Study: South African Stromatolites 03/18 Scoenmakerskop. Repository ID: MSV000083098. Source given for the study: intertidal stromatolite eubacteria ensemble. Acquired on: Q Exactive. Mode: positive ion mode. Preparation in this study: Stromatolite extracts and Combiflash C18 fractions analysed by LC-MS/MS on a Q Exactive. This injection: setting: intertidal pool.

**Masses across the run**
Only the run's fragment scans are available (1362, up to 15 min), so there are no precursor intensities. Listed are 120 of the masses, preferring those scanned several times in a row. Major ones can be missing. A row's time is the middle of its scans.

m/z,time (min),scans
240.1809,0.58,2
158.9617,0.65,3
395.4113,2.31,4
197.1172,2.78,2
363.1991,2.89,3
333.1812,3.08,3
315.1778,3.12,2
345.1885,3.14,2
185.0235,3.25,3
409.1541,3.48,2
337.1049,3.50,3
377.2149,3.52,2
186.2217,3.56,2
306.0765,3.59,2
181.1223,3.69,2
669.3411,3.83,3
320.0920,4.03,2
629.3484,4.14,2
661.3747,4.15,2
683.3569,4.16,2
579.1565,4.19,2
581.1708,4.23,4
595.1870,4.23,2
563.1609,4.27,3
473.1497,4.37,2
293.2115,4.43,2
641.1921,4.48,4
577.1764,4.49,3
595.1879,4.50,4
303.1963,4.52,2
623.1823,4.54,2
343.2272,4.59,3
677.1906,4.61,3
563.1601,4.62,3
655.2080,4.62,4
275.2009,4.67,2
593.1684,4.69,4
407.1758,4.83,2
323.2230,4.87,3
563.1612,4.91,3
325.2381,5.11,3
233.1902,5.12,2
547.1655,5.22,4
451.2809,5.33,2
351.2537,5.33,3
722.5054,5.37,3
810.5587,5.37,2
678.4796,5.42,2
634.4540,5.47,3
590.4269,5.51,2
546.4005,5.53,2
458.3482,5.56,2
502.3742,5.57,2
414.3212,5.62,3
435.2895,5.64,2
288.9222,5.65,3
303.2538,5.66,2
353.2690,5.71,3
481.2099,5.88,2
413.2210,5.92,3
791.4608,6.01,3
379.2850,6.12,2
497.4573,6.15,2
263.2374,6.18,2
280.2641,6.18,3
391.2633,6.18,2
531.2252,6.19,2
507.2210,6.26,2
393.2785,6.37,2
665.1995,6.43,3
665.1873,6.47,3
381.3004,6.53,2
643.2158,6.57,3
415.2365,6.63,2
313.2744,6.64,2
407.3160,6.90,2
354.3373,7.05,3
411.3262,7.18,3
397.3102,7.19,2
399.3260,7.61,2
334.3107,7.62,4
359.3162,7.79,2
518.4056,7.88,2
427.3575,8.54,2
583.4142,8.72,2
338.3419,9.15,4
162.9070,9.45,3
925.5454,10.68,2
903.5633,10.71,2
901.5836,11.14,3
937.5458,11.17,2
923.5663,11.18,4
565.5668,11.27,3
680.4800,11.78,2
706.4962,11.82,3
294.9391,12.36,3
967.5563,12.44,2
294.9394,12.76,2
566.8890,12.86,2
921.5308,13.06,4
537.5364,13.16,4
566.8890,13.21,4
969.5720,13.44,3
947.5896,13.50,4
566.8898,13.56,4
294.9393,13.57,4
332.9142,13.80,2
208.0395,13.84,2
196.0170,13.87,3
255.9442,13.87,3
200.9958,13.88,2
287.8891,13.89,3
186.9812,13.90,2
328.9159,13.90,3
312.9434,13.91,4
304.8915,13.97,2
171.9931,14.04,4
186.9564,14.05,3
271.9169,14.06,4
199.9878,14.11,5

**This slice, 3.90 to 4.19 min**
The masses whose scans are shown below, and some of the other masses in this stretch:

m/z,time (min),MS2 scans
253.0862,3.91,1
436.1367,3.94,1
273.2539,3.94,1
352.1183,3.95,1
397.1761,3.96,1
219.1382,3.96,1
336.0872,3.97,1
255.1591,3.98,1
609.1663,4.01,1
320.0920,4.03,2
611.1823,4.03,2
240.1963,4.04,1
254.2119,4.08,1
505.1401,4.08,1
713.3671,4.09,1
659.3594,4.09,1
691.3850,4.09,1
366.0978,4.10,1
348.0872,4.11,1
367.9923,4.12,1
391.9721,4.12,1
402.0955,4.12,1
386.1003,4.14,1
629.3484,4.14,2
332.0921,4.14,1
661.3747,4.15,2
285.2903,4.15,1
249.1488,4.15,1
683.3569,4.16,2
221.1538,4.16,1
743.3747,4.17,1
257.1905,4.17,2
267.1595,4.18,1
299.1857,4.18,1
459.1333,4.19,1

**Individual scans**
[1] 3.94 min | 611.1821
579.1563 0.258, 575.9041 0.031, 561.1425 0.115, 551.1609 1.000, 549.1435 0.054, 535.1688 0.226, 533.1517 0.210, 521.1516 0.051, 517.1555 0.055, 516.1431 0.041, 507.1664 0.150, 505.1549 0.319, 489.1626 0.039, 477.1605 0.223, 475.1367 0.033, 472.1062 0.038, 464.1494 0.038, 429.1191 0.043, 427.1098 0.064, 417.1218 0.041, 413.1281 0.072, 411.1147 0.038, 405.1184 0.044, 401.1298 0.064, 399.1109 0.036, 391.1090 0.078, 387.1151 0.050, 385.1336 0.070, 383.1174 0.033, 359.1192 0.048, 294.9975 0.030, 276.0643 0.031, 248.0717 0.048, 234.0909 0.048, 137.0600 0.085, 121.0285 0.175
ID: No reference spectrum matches. No formula scored well. Precursor loses CH4O to 579.1563, C2H4O2 to 551.1609.

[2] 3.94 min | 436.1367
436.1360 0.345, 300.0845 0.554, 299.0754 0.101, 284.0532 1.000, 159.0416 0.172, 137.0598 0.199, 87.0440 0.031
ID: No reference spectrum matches. Tentative formulas, best first: C17H27NO10P+ 0.26.

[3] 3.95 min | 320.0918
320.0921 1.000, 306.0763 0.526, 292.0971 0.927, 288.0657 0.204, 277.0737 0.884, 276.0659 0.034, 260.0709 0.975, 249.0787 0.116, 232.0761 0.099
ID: Composition C19H14NO4+; not identified further.
Assigned peaks:
  m/z 232.0761 C16H10NO+ (C3H4O3 lost)
  m/z 249.0787 C16H11NO2+•
  m/z 260.0709 C17H10NO2+ (C2H4O2 lost)
  m/z 277.0737 C17H11NO3+•
  m/z 288.0657 C18H10NO3+ (CH4O lost)
  m/z 292.0971 C18H14NO3+ (CO lost)
  m/z 306.0763 C18H12NO4+ (CH2 lost)
  m/z 320.0921 precursor

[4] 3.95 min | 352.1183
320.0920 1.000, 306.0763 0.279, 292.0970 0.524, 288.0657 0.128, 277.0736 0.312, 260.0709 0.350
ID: Composition C20H18NO5+; not identified further.
Assigned peaks:
  m/z 260.0709 C17H10NO2+ (C3H8O3 lost)
  m/z 277.0736 C17H11NO3+•
  m/z 288.0657 C18H10NO3+
  m/z 292.0970 C18H14NO3+ (C2H4O2 lost)
  m/z 306.0763 C18H12NO4+ (C2H6O lost)
  m/z 320.0920 C19H14NO4+ (CH4O lost)

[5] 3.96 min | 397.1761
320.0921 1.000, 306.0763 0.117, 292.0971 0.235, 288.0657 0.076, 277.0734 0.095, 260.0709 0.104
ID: Ion formula probably C22H25N2O5+.
Assigned peaks:
  m/z 292.0971 C18H14NO3+ (C4H11NO2 lost)
  m/z 320.0921 C19H14NO4+

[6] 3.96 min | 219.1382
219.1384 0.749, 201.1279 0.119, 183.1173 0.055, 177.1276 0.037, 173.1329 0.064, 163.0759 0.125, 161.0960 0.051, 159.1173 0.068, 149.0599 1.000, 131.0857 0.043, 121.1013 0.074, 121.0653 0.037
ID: Composition C14H19O2+; not identified further.
Assigned peaks:
  m/z 121.1013 C9H13+ (C5H6O2 lost)
  m/z 131.0857 C10H11+ (C4H8O2 lost)
  m/z 149.0599 C9H9O2+ (C5H10 lost)
  m/z 159.1173 C12H15+ (C2H4O2 lost)
  m/z 161.0960 C11H13O+ (C3H6O lost)
  m/z 163.0759 C10H11O2+ (C4H8 lost)
  m/z 173.1329 C13H17+ (CH2O2 lost)
  m/z 183.1173 C14H15+ (2 H2O lost)
  m/z 201.1279 C14H17O+ (H2O lost)
  m/z 219.1384 precursor

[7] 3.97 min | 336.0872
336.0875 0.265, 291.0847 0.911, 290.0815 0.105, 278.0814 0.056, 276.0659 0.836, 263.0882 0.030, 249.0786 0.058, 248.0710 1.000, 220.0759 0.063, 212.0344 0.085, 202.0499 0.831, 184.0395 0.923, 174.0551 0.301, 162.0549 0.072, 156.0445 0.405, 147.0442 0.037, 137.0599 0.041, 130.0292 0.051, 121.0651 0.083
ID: Composition C19H14NO5+; not identified further.
Assigned peaks:
  m/z 156.0445 C10H6NO+ (C9H8O4 lost)
  m/z 162.0549 C9H8NO2+ (C10H6O3 lost)
  m/z 174.0551 C10H8NO2+ (C9H6O3 lost)
  m/z 184.0395 C11H6NO2+ (C8H8O3 lost)
  m/z 202.0499 C11H8NO3+ (C8H6O2 lost)
  m/z 220.0759 C15H10NO+ (C4H4O4 lost)
  m/z 248.0710 C16H10NO2+ (C3H4O3 lost)
  m/z 276.0659 C17H10NO3+ (C2H4O2 lost)
  m/z 278.0814 C17H12NO3+ (C2H2O2 lost)
  m/z 290.0815 C18H12NO3+ (CH2O2 lost)
  m/z 336.0875 precursor

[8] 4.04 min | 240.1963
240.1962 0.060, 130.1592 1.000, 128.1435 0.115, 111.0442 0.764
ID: Ion C14H26NO2+, likely [M+H]+ of C14H25NO2; structure open.
Chance of each structure for C14H25NO2 [M+H]+:
  [5-[(octylamino)methyl]furan-2-yl]methanol, CCCCCCCCNCc1ccc(CO)o1, p=0.45
  [5-[(dibutylamino)methyl]furan-2-yl]methanol, CCCCN(CCCC)Cc1ccc(CO)o1, p=0.24
  [5-[[bis(2-methylpropyl)amino]methyl]furan-2-yl]methanol, CC(C)CN(Cc1ccc(CO)o1)CC(C)C, p=0.04
  other, p=0.27
Assigned peaks:
  m/z 111.0442 C6H7O2+ (C8H19N lost)
  m/z 128.1435 C8H18N+ (C6H8O2 lost)
  m/z 130.1592 C8H20N+ (C6H6O2 lost)
  m/z 240.1962 precursor

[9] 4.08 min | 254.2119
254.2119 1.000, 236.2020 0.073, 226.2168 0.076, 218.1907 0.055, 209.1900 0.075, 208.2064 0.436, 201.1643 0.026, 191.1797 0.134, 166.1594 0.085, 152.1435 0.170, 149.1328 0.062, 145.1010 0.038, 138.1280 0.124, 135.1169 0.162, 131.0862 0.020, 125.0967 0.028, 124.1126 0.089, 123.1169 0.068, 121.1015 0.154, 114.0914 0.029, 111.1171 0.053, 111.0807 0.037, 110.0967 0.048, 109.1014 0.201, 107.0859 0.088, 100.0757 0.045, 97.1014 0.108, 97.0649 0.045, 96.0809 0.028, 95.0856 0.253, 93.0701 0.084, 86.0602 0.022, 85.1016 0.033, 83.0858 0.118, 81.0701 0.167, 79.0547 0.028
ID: Composition C15H28NO2+; not identified further.
Assigned peaks:
  m/z 79.0547 C6H7+ (C9H21NO2 lost)
  m/z 81.0701 C6H9+ (C9H19NO2 lost)
  m/z 83.0858 C6H11+ (C9H17NO2 lost)
  m/z 85.1016 C6H13+ (C9H15NO2 lost)
  m/z 86.0602 C4H8NO+ (C11H20O lost)
  m/z 93.0701 C7H9+ (C8H19NO2 lost)
  m/z 95.0856 C7H11+ (C8H17NO2 lost)
  m/z 96.0809 C6H10N+ (C9H18O2 lost)
  m/z 97.0649 C6H9O+ (C9H19NO lost)
  m/z 97.1014 C7H13+ (C8H15NO2 lost)
  m/z 100.0757 C5H10NO+ (C10H18O lost)
  m/z 107.0859 C8H11+ (C7H17NO2 lost)
  m/z 109.1014 C8H13+ (C7H15NO2 lost)
  m/z 110.0967 C7H12N+ (C8H16O2 lost)
  m/z 111.0807 C7H11O+ (C8H17NO lost)
  m/z 111.1171 C8H15+ (C7H13NO2 lost)
  m/z 114.0914 C6H12NO+ (C9H16O lost)
  m/z 121.1015 C9H13+ (C6H15NO2 lost)
  m/z 123.1169 C9H15+ (C6H13NO2 lost)
  m/z 124.1126 C8H14N+ (C7H14O2 lost)
  m/z 125.0967 C8H13O+ (C7H15NO lost)
  m/z 131.0862 C10H11+
  m/z 135.1169 C10H15+ (C5H13NO2 lost)
  m/z 138.1280 C9H16N+ (C6H12O2 lost)
  m/z 149.1328 C11H17+ (C4H11NO2 lost)
  m/z 152.1435 C10H18N+ (C5H10O2 lost)
  m/z 166.1594 C11H20N+ (C4H8O2 lost)
  m/z 191.1797 C14H23+ (CH5NO2 lost)
  m/z 201.1643 C15H21+ (2 H2O + NH3 lost)
  m/z 208.2064 C14H26N+ (CH2O2 lost)
  m/z 209.1900 C14H25O+ (CH3NO lost)
  m/z 218.1907 C15H24N+ (2 H2O lost)
  m/z 226.2168 C14H28NO+ (CO lost)
  m/z 236.2020 C15H26NO+ (H2O lost)
  m/z 254.2119 precursor

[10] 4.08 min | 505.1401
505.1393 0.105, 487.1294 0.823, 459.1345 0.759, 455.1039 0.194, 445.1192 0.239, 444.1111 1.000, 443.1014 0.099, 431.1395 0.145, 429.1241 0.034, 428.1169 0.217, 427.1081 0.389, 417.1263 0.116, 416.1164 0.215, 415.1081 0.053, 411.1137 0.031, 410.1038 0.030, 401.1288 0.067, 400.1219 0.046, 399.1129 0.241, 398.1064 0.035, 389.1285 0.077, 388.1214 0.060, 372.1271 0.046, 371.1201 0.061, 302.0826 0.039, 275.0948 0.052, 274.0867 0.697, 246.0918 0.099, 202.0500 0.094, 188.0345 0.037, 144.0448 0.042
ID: Ion C30H21N2O6+, likely [M+H]+ of C30H20N2O6; structure open.
Assigned peaks:
  m/z 144.0448 C9H6NO+
  m/z 202.0500 C11H8NO3+
  m/z 246.0918 C17H12NO+
  m/z 274.0867 C18H12NO2+
  m/z 389.1285 C26H17N2O2+ (C4H4O4 lost)
  m/z 399.1129 C27H15N2O2+ (C3H6O4 lost)
  m/z 401.1288 C27H17N2O2+ (C3H4O4 lost)
  m/z 415.1081 C27H15N2O3+ (C3H6O3 lost)
  m/z 416.1164 C27H16N2O3+•
  m/z 427.1081 C28H15N2O3+ (C2H6O3 lost)
  m/z 428.1169 C28H16N2O3+•
  m/z 431.1395 C28H19N2O3+ (C2H2O3 lost)
  m/z 443.1014 C28H15N2O4+ (C2H6O2 lost)
  m/z 444.1111 C28H16N2O4+•
  m/z 445.1192 C28H17N2O4+ (C2H4O2 lost)
  m/z 455.1039 C29H15N2O4+
  m/z 459.1345 C29H19N2O4+ (CH2O2 lost)
  m/z 487.1294 C30H19N2O5+ (H2O lost)
  m/z 505.1393 precursor

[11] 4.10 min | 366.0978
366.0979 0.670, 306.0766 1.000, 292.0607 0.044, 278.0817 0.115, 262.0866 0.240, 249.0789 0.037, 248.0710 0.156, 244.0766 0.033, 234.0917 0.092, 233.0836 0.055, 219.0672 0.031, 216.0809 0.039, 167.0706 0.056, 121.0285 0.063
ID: Ion formula probably C20H16NO6+.
Assigned peaks:
  m/z 121.0285 C7H5O2+
  m/z 234.0917 C16H12NO+ (C4H4O5 lost)
  m/z 248.0710 C16H10NO2+ (C4H6O4 lost)
  m/z 262.0866 C17H12NO2+ (C3H4O4 lost)
  m/z 278.0817 C17H12NO3+ (C3H4O3 lost)
  m/z 292.0607 C17H10NO4+ (C3H6O2 lost)
  m/z 306.0766 C18H12NO4+ (C2H4O2 lost)
  m/z 366.0979 precursor

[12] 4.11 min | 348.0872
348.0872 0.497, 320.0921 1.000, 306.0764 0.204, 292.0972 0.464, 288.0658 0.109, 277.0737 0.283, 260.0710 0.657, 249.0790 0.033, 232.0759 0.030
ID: Ion formula probably C20H14NO5+.
Assigned peaks:
  m/z 260.0710 C17H10NO2+ (C3H4O3 lost)
  m/z 277.0737 C17H11NO3+•
  m/z 288.0658 C18H10NO3+ (C2H4O2 lost)
  m/z 292.0972 C18H14NO3+ (C2O2 lost)
  m/z 306.0764 C18H12NO4+ (C2H2O lost)
  m/z 320.0921 C19H14NO4+ (CO lost)
  m/z 348.0872 precursor

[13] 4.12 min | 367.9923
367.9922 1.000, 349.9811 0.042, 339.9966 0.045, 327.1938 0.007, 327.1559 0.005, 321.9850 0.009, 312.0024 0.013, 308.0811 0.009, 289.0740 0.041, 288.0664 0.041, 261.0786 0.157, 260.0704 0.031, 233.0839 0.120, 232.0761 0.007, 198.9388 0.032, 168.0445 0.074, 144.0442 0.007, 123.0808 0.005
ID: Ion C18H11BrNO3+, likely [M+H]+ of C18H10BrNO3; structure open.
Chance of each structure for C18H10BrNO3 [M+H]+:
  3-[(6-bromo-4-oxochromen-3-yl)methylidene]-1H-indol-2-one, O=C1Nc2ccccc2C1=Cc1coc2ccc(Br)cc2c1=O, p=0.18
  5-bromo-2-(3-hydroxyquinolin-2-yl)indene-1,3-dione, O=C1c2ccc(Br)cc2C(=O)C1c1nc2ccccc2cc1O, p=0.12
  C.I. Disperse Yellow 64, O=C1c2ccccc2C(=O)C1c1nc2ccccc2c(Br)c1O, p=0.03
  other, p=0.67
Assigned peaks:
  m/z 144.0442 C9H6NO+
  m/z 168.0445 C11H6NO+ (C7H5BrO2 lost)
  m/z 198.9388 C7H4BrO2+ (C11H7NO lost)
  m/z 232.0761 C16H10NO+ (C2HBrO2 lost)
  m/z 233.0839 C16H11NO+•
  m/z 260.0704 C17H10NO2+ (CHBrO lost)
  m/z 261.0786 C17H11NO2+•
  m/z 288.0664 C18H10NO3+ (HBr lost)
  m/z 289.0740 C18H11NO3+•
  m/z 312.0024 C16H11BrNO+ (C2O2 lost)
  m/z 339.9966 C17H11BrNO2+ (CO lost)
  m/z 349.9811 C18H9BrNO2+ (H2O lost)
  m/z 367.9922 precursor

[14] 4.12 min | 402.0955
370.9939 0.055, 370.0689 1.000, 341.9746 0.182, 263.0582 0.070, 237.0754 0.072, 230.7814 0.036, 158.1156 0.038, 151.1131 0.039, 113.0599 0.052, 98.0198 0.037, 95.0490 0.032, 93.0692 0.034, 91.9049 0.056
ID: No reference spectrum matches. No formula scored well. Precursor loses CH4O to 370.0689. Fragments with one fitting formula: 113.0599 C6H9O2+.

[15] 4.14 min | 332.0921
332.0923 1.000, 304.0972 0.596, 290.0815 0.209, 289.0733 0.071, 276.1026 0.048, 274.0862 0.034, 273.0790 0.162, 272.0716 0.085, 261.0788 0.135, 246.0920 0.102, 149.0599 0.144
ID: Composition C20H14NO4+; not identified further.
Assigned peaks:
  m/z 246.0920 C17H12NO+ (C3H2O3 lost)
  m/z 261.0788 C17H11NO2+•
  m/z 272.0716 C18H10NO2+ (C2H4O2 lost)
  m/z 273.0790 C18H11NO2+•
  m/z 274.0862 C18H12NO2+ (C2H2O2 lost)
  m/z 276.1026 C18H14NO2+ (C2O2 lost)
  m/z 289.0733 C18H11NO3+•
  m/z 290.0815 C18H12NO3+ (C2H2O lost)
  m/z 304.0972 C19H14NO3+ (CO lost)
  m/z 332.0923 precursor

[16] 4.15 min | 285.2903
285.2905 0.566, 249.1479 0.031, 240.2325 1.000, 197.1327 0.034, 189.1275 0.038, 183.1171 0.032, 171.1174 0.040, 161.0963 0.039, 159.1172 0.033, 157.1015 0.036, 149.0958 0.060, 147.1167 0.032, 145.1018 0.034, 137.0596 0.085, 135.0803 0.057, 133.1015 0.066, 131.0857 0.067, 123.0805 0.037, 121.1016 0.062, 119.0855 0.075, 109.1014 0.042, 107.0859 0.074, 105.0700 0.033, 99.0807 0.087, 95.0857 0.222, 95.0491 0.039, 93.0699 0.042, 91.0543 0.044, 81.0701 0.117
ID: [M+H]+ of C17H36N2O; a weak lead is N-[3-(Dimethylamino)propyl]dodecanamide, CCCCCCCCCCCC(=O)NCCCN(C)C or something close to it.
Assigned peaks:
  m/z 81.0701 C6H9+
  m/z 91.0543 C7H7+
  m/z 93.0699 C7H9+
  m/z 95.0857 C7H11+
  m/z 99.0807 C6H11O+ (C11H26N2 lost)
  m/z 107.0859 C8H11+
  m/z 109.1014 C8H13+
  m/z 119.0855 C9H11+
  m/z 121.1016 C9H13+
  m/z 133.1015 C10H13+
  m/z 240.2325 C15H30NO+ (C2H7N lost)
  m/z 285.2905 precursor

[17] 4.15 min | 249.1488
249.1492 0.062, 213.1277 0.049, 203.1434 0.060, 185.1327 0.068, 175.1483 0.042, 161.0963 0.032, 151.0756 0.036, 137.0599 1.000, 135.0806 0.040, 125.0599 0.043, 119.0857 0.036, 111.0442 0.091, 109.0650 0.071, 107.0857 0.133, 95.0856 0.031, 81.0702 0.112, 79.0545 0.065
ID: Composition C15H21O3+; not identified further.
Assigned peaks:
  m/z 79.0545 C6H7+ (C9H14O3 lost)
  m/z 81.0702 C6H9+ (C9H12O3 lost)
  m/z 107.0857 C8H11+ (C7H10O3 lost)
  m/z 109.0650 C7H9O+ (C8H12O2 lost)
  m/z 111.0442 C6H7O2+ (C9H14O lost)
  m/z 125.0599 C7H9O2+ (C8H12O lost)
  m/z 137.0599 C8H9O2+ (C7H12O lost)
  m/z 175.1483 C13H19+ (C2H2O3 lost)
  m/z 185.1327 C14H17+ (CH2O2 + H2O lost)
  m/z 203.1434 C14H19O+ (CH2O2 lost)
  m/z 213.1277 C15H17O+ (2 H2O lost)
  m/z 249.1492 precursor

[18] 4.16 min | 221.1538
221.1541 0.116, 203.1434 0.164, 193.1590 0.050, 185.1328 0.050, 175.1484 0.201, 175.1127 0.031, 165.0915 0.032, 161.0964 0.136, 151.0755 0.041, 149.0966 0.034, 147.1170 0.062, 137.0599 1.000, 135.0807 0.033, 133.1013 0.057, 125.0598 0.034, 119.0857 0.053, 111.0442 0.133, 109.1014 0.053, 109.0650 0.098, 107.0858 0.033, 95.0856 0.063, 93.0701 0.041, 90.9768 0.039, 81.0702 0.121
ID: Composition C14H21O2+; not identified further.
Assigned peaks:
  m/z 81.0702 C6H9+ (C8H12O2 lost)
  m/z 93.0701 C7H9+ (C7H12O2 lost)
  m/z 95.0856 C7H11+ (C7H10O2 lost)
  m/z 109.0650 C7H9O+ (C7H12O lost)
  m/z 109.1014 C8H13+ (C6H8O2 lost)
  m/z 111.0442 C6H7O2+ (C8H14 lost)
  m/z 119.0857 C9H11+ (C5H10O2 lost)
  m/z 133.1013 C10H13+ (C4H8O2 lost)
  m/z 137.0599 C8H9O2+ (C6H12 lost)
  m/z 147.1170 C11H15+ (C3H6O2 lost)
  m/z 151.0755 C9H11O2+ (C5H10 lost)
  m/z 161.0964 C11H13O+ (C3H8O lost)
  m/z 175.1484 C13H19+ (CH2O2 lost)
  m/z 185.1328 C14H17+ (2 H2O lost)
  m/z 193.1590 C13H21O+ (CO lost)
  m/z 203.1434 C14H19O+ (H2O lost)
  m/z 221.1541 precursor

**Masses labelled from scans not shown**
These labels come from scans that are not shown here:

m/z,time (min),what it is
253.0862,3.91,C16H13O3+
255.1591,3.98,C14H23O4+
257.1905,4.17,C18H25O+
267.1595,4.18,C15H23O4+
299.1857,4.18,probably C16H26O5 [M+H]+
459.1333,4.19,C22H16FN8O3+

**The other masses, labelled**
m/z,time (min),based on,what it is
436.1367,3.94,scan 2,no label
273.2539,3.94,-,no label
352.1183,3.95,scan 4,C20H18NO5+
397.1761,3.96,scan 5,tentatively C22H25N2O5+
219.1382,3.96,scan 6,C14H19O2+
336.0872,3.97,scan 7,C19H14NO5+
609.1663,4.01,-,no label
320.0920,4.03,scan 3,C19H14NO4+
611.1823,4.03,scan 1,no label
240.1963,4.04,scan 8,probably C14H25NO2 [M+H]+
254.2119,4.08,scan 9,C15H28NO2+
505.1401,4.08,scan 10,probably C30H20N2O6 [M+H]+
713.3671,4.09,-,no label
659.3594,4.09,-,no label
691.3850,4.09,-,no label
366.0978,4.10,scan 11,tentatively C20H16NO6+
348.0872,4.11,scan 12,tentatively C20H14NO5+
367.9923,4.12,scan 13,probably C18H10BrNO3 [M+H]+
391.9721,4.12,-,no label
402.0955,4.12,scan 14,no label
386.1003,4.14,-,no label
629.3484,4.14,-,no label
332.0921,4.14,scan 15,C20H14NO4+
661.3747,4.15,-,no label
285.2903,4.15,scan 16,"tentatively N-[3-(Dimethylamino)propyl]dodecanamide or an isomer, C17H36N2O [M+H]+, usually a lab contaminant"
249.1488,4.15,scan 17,C15H21O3+
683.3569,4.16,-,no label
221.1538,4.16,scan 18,C14H21O2+
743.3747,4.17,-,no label